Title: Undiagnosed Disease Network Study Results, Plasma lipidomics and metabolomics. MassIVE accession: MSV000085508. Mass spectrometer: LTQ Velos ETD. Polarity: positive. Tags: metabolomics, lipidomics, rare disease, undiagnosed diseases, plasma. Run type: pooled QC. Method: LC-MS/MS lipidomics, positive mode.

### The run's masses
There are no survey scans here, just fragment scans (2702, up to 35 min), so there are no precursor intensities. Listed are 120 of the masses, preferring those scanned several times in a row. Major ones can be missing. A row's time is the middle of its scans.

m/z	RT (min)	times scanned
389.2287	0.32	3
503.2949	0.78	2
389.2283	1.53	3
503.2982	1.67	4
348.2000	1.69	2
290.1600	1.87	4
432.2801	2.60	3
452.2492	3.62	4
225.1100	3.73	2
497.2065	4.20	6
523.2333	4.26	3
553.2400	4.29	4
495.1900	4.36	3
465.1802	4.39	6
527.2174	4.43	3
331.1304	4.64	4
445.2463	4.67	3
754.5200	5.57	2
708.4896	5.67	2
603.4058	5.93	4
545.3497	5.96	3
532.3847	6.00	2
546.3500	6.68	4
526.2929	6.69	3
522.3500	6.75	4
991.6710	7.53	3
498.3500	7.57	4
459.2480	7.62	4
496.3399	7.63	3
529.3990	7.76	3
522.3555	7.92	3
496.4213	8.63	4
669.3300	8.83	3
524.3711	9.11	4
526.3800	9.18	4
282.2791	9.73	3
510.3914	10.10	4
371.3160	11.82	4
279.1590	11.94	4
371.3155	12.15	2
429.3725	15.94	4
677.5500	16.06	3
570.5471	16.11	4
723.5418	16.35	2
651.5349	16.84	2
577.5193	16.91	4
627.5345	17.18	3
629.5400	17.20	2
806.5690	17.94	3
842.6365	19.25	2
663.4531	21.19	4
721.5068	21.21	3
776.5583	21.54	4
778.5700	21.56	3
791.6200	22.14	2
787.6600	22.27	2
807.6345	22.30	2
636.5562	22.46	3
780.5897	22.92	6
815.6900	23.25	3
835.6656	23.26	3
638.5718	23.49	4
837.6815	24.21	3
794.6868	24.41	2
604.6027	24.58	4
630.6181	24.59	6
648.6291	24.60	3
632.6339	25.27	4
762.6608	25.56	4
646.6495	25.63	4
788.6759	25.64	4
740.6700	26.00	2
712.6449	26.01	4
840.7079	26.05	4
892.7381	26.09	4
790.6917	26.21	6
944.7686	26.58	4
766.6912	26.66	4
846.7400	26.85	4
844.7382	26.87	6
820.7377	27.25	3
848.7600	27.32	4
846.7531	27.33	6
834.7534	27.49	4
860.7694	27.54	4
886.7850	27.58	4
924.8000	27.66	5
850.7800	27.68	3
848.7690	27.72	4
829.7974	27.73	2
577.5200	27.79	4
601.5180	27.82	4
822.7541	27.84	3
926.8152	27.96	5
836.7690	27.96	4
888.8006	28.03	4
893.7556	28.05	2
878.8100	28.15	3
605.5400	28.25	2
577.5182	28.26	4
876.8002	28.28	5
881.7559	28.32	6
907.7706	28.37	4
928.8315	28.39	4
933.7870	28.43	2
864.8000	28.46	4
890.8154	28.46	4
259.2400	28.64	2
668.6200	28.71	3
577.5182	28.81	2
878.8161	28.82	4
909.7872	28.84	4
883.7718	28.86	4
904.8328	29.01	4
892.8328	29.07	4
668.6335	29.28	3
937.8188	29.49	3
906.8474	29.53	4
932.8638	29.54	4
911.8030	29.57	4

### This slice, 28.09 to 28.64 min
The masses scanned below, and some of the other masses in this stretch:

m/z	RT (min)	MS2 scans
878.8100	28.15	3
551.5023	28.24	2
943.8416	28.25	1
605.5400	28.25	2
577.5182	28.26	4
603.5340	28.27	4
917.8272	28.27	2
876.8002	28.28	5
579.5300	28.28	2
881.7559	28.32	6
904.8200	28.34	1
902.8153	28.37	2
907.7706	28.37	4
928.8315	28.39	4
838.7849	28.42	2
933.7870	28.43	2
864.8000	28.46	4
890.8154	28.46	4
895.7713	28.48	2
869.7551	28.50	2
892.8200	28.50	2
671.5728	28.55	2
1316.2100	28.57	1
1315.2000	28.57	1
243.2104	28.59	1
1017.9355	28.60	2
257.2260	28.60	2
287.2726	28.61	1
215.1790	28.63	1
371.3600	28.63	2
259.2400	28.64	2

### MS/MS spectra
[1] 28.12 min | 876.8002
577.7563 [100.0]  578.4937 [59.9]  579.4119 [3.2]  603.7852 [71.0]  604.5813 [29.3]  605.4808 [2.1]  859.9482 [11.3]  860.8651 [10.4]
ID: Ion formula probably C55H106NO6+.

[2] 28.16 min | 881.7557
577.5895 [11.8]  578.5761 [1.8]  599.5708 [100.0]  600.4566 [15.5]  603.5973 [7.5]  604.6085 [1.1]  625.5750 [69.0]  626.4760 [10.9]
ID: Composition C55H102NaO6+; not identified further. A better scan would help confirm this.

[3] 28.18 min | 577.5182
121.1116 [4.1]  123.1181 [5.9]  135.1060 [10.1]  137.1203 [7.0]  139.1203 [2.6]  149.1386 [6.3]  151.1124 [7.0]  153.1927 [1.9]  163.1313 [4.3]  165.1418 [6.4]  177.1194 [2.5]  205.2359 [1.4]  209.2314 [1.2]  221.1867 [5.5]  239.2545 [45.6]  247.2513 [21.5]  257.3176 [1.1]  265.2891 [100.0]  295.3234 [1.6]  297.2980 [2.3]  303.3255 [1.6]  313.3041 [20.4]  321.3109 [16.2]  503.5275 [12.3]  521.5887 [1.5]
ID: Ion formula probably C37H69O4+.

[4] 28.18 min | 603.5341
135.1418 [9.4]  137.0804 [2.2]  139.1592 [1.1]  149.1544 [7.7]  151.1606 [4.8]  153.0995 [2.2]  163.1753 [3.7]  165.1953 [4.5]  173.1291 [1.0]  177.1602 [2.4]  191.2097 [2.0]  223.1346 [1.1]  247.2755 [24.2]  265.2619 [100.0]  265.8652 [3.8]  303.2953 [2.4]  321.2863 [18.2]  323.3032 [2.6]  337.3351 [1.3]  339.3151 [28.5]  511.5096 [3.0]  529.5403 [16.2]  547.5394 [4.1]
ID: Ion formula probably C39H71O4+. A better scan would help confirm this. Much of the strong signal is not assigned to this ion.

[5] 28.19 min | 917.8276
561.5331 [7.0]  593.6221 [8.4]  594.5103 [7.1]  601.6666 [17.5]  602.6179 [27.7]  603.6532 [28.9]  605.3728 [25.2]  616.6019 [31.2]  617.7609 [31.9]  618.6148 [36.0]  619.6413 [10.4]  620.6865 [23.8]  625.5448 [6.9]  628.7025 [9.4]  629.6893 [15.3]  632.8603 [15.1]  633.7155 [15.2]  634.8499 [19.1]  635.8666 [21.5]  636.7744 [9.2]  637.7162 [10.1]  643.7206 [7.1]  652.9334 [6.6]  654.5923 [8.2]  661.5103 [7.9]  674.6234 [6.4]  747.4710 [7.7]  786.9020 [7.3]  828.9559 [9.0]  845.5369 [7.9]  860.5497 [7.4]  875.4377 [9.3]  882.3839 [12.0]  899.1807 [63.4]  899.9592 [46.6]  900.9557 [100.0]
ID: Ion formula probably C57H109N2O6+. A better scan would help confirm this.

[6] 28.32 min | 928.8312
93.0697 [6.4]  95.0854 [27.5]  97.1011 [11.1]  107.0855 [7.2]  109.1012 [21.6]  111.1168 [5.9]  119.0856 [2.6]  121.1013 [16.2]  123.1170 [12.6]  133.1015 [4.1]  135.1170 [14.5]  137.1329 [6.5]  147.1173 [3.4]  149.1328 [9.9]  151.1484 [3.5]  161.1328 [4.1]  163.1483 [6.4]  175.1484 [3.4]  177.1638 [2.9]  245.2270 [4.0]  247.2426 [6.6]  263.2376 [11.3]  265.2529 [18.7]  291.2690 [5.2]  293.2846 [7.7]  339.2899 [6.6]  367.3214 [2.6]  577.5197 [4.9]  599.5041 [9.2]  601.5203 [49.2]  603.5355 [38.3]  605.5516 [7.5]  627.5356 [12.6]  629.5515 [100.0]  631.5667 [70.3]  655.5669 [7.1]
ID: Lipid: TG 56:4 (C59H106O6, [M+NH4]+). Only the total of carbons and double bonds is known.
Fragment ions:
93.0697: C7H9+
95.0854: C7H11+
97.1011: C7H13+
107.0855: C8H11+
109.1012: C8H13+
111.1168: C8H15+
121.1013: C9H13+
123.1170: C9H15+
133.1015: C10H13+
135.1170: C10H15+
137.1329: C10H17+
149.1328: C11H17+
161.1328: C12H17+
163.1483: C12H19+
245.2270: C18H29+
247.2426: C18H31+
263.2376: C18H31O+
265.2529: C18H33O+
291.2690: C20H35O+
293.2846: C20H37O+
339.2899: C21H39O3+
577.5197: C37H69O4+
599.5041: C39H67O4+
601.5203: C39H69O4+
603.5355: C39H71O4+
605.5516: C39H73O4+
627.5356: C41H71O4+
629.5515: C41H73O4+
631.5667: C41H75O4+
655.5669: C43H75O4+

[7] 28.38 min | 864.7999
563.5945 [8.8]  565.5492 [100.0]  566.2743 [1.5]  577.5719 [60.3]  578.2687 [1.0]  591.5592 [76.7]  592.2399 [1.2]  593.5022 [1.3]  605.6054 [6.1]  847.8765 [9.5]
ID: Composition C54H106NO6+; not identified further. A better scan would help confirm this.

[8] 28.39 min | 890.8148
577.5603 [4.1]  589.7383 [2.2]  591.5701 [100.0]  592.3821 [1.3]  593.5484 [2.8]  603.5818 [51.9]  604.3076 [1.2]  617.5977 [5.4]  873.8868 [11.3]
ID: Ion formula probably C56H108NO6+.
Fragment ions:
591.5701: C39H75O3+

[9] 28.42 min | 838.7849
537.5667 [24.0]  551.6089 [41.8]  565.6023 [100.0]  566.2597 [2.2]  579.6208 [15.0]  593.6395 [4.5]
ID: Ion formula probably C52H104NO6+.

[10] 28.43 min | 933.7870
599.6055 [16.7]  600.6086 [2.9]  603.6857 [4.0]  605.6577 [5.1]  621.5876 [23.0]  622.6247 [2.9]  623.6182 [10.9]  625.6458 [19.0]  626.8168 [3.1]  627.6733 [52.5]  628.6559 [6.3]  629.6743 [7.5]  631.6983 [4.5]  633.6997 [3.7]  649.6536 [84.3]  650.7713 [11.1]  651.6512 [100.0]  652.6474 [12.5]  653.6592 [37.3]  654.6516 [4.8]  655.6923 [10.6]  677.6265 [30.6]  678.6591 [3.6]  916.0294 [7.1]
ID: Elutes with scan 6, and the two masses fit one molecule, C59H106O6, as [M+NH4]+ there and [M+Na]+ here. That would make the ion C59H106NaO6+.

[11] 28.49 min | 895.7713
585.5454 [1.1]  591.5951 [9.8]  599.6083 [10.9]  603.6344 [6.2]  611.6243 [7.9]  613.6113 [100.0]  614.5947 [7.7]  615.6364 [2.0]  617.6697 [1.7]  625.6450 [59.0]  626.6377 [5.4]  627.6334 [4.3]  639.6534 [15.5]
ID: C56H104NaO6+; most likely C56H104O6 as [M+Na]+. No structure assigned. A better scan would help confirm this.
Fragment ions:
599.6083: C40H80NaO+
613.6113: C39H81O4+

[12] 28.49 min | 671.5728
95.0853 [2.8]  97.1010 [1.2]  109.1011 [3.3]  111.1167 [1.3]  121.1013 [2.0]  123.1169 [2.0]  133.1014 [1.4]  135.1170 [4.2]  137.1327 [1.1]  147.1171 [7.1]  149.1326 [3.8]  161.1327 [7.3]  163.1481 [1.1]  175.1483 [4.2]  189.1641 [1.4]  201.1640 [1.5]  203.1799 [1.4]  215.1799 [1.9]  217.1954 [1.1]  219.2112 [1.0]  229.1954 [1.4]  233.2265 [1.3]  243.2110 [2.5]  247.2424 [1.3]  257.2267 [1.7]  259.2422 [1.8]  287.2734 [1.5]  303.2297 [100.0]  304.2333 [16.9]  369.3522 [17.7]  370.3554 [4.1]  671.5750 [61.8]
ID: Tentatively the lipid CE 18:2 (C45H76O2, [M+Na]+).
Fragment ions:
135.1170: C10H15+
147.1171: C11H15+
161.1327: C12H17+
175.1483: C13H19+
303.2297: C18H32NaO2+
369.3522: C27H45+
671.5750: C45H76NaO2+ precursor

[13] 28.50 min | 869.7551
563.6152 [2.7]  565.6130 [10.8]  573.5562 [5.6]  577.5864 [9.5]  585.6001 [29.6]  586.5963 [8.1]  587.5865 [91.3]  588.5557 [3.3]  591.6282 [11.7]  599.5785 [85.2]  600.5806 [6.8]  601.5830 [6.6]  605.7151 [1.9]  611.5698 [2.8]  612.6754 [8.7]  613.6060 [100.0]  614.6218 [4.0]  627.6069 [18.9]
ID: Composition C54H102NaO6+; not identified further. A better scan would help confirm this.

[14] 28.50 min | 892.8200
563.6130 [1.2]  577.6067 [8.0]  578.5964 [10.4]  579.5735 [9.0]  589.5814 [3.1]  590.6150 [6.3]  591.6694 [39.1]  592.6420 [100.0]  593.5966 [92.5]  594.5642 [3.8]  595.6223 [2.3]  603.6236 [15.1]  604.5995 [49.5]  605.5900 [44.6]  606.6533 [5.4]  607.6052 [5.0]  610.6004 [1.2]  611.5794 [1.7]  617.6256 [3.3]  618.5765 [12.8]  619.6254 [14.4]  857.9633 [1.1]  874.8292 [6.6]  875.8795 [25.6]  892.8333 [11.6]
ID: Ion formula probably C56H108NO6+. What was isolated is the M+2 isotope of that ion.

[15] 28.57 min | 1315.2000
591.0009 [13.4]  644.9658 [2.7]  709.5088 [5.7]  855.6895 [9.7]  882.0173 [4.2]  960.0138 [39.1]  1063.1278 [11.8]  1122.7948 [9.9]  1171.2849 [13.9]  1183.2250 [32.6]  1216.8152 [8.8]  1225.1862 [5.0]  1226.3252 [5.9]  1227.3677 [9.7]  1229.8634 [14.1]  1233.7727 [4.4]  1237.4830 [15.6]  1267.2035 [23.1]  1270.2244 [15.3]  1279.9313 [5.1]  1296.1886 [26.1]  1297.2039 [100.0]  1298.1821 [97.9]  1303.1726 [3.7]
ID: Composition C90H156NO4+; not identified further. This ion alone may not settle the call.

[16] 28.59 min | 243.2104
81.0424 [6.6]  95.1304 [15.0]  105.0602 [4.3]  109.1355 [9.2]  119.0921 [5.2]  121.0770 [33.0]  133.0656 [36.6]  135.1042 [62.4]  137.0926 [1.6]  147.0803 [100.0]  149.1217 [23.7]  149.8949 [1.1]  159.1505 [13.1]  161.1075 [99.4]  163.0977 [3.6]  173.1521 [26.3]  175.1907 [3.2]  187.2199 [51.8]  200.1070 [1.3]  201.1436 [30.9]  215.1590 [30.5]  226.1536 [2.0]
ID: Composition C18H27+; not identified further. A better scan would help confirm this. Much of the strong signal is not assigned to this ion.

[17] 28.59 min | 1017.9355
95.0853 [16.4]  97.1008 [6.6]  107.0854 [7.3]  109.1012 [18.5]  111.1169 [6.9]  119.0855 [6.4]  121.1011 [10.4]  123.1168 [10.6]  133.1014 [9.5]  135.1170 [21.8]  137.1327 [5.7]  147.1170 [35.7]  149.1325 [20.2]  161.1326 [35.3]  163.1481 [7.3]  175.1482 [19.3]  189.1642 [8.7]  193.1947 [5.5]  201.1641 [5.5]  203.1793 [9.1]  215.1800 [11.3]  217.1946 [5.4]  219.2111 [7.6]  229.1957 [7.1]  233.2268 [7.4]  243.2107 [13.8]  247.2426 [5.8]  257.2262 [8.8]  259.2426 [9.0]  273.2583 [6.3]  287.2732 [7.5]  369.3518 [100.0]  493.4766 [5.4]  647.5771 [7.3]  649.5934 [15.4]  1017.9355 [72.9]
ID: Fragments with one fitting formula: 163.1481 C12H19+, 161.1326 C12H17+, 149.1325 C11H17+, 147.1170 C11H15+, 137.1327 C10H17+, 135.1170 C10H15+, 133.1014 C10H13+, 123.1168 C9H15+, 121.1011 C9H13+, 119.0855 C9H11+, 111.1169 C8H15+, 109.1012 C8H13+, 107.0854 C8H11+, 97.1008 C7H13+, 95.0853 C7H11+. No formula scored well. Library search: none.

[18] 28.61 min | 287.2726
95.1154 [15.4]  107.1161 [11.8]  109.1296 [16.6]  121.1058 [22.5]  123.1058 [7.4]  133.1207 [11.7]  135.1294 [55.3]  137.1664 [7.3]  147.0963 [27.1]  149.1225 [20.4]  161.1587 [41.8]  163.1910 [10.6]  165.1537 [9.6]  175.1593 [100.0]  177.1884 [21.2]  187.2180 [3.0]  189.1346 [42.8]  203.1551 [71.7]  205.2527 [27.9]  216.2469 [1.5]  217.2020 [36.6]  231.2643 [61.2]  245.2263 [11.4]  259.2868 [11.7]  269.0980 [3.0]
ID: Composition C21H35+; not identified further. A better scan would help confirm this. Much of the strong signal is not assigned to this ion.

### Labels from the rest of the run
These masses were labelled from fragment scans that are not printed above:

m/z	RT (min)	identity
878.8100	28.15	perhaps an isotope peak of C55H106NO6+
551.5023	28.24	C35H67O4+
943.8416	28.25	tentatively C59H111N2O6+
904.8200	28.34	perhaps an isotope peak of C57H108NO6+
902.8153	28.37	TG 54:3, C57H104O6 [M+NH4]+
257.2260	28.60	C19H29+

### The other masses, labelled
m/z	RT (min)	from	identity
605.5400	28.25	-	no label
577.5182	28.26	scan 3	tentatively C37H69O4+
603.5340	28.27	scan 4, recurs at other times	tentatively C39H71O4+ (the spectrum may be mixed) (perhaps background, or a peak's tail)
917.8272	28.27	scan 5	tentatively C57H109N2O6+
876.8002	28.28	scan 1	tentatively C55H106NO6+
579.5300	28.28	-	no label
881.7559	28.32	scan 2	probably C55H102NaO6+
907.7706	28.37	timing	probably [M+Na]+ of the molecule that gives 902.8153 (TG 54:3)
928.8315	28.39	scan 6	TG 56:4, C59H106O6 [M+NH4]+
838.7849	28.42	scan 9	tentatively C52H104NO6+
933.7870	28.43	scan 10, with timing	probably [M+Na]+ of the molecule that gives 928.8315 (TG 56:4)
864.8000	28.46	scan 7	probably C54H106NO6+
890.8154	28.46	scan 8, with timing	probably [M+NH4]+ of the molecule that gives 895.7713 (C56H104O6)
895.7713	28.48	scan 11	probably C56H104O6 [M+Na]+
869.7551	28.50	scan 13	probably C54H102NaO6+
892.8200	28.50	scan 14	perhaps an isotope peak of C56H108NO6+
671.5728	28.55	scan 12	tentatively CE 18:2, C45H76O2 [M+Na]+
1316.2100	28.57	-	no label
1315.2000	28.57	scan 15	probably C90H156NO4+
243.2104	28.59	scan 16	probably C18H27+ (the spectrum may be mixed)
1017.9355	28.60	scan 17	no label
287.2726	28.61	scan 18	probably C21H35+ (the spectrum may be mixed)
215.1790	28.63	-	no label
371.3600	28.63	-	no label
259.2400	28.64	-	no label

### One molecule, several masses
- At 28.37 min, 2 masses probably come from one molecule, TG 54:3 (C57H104O6): 902.8153 [M+NH4]+ and 907.7706 [M+Na]+.
- At 28.39 min, 2 masses probably come from one molecule, TG 56:4 (C59H106O6): 928.8315 [M+NH4]+ and 933.7870 [M+Na]+.
- At 28.48 min, 2 masses probably come from one molecule, C56H104O6: 895.7713 [M+Na]+ and 890.8154 [M+NH4]+.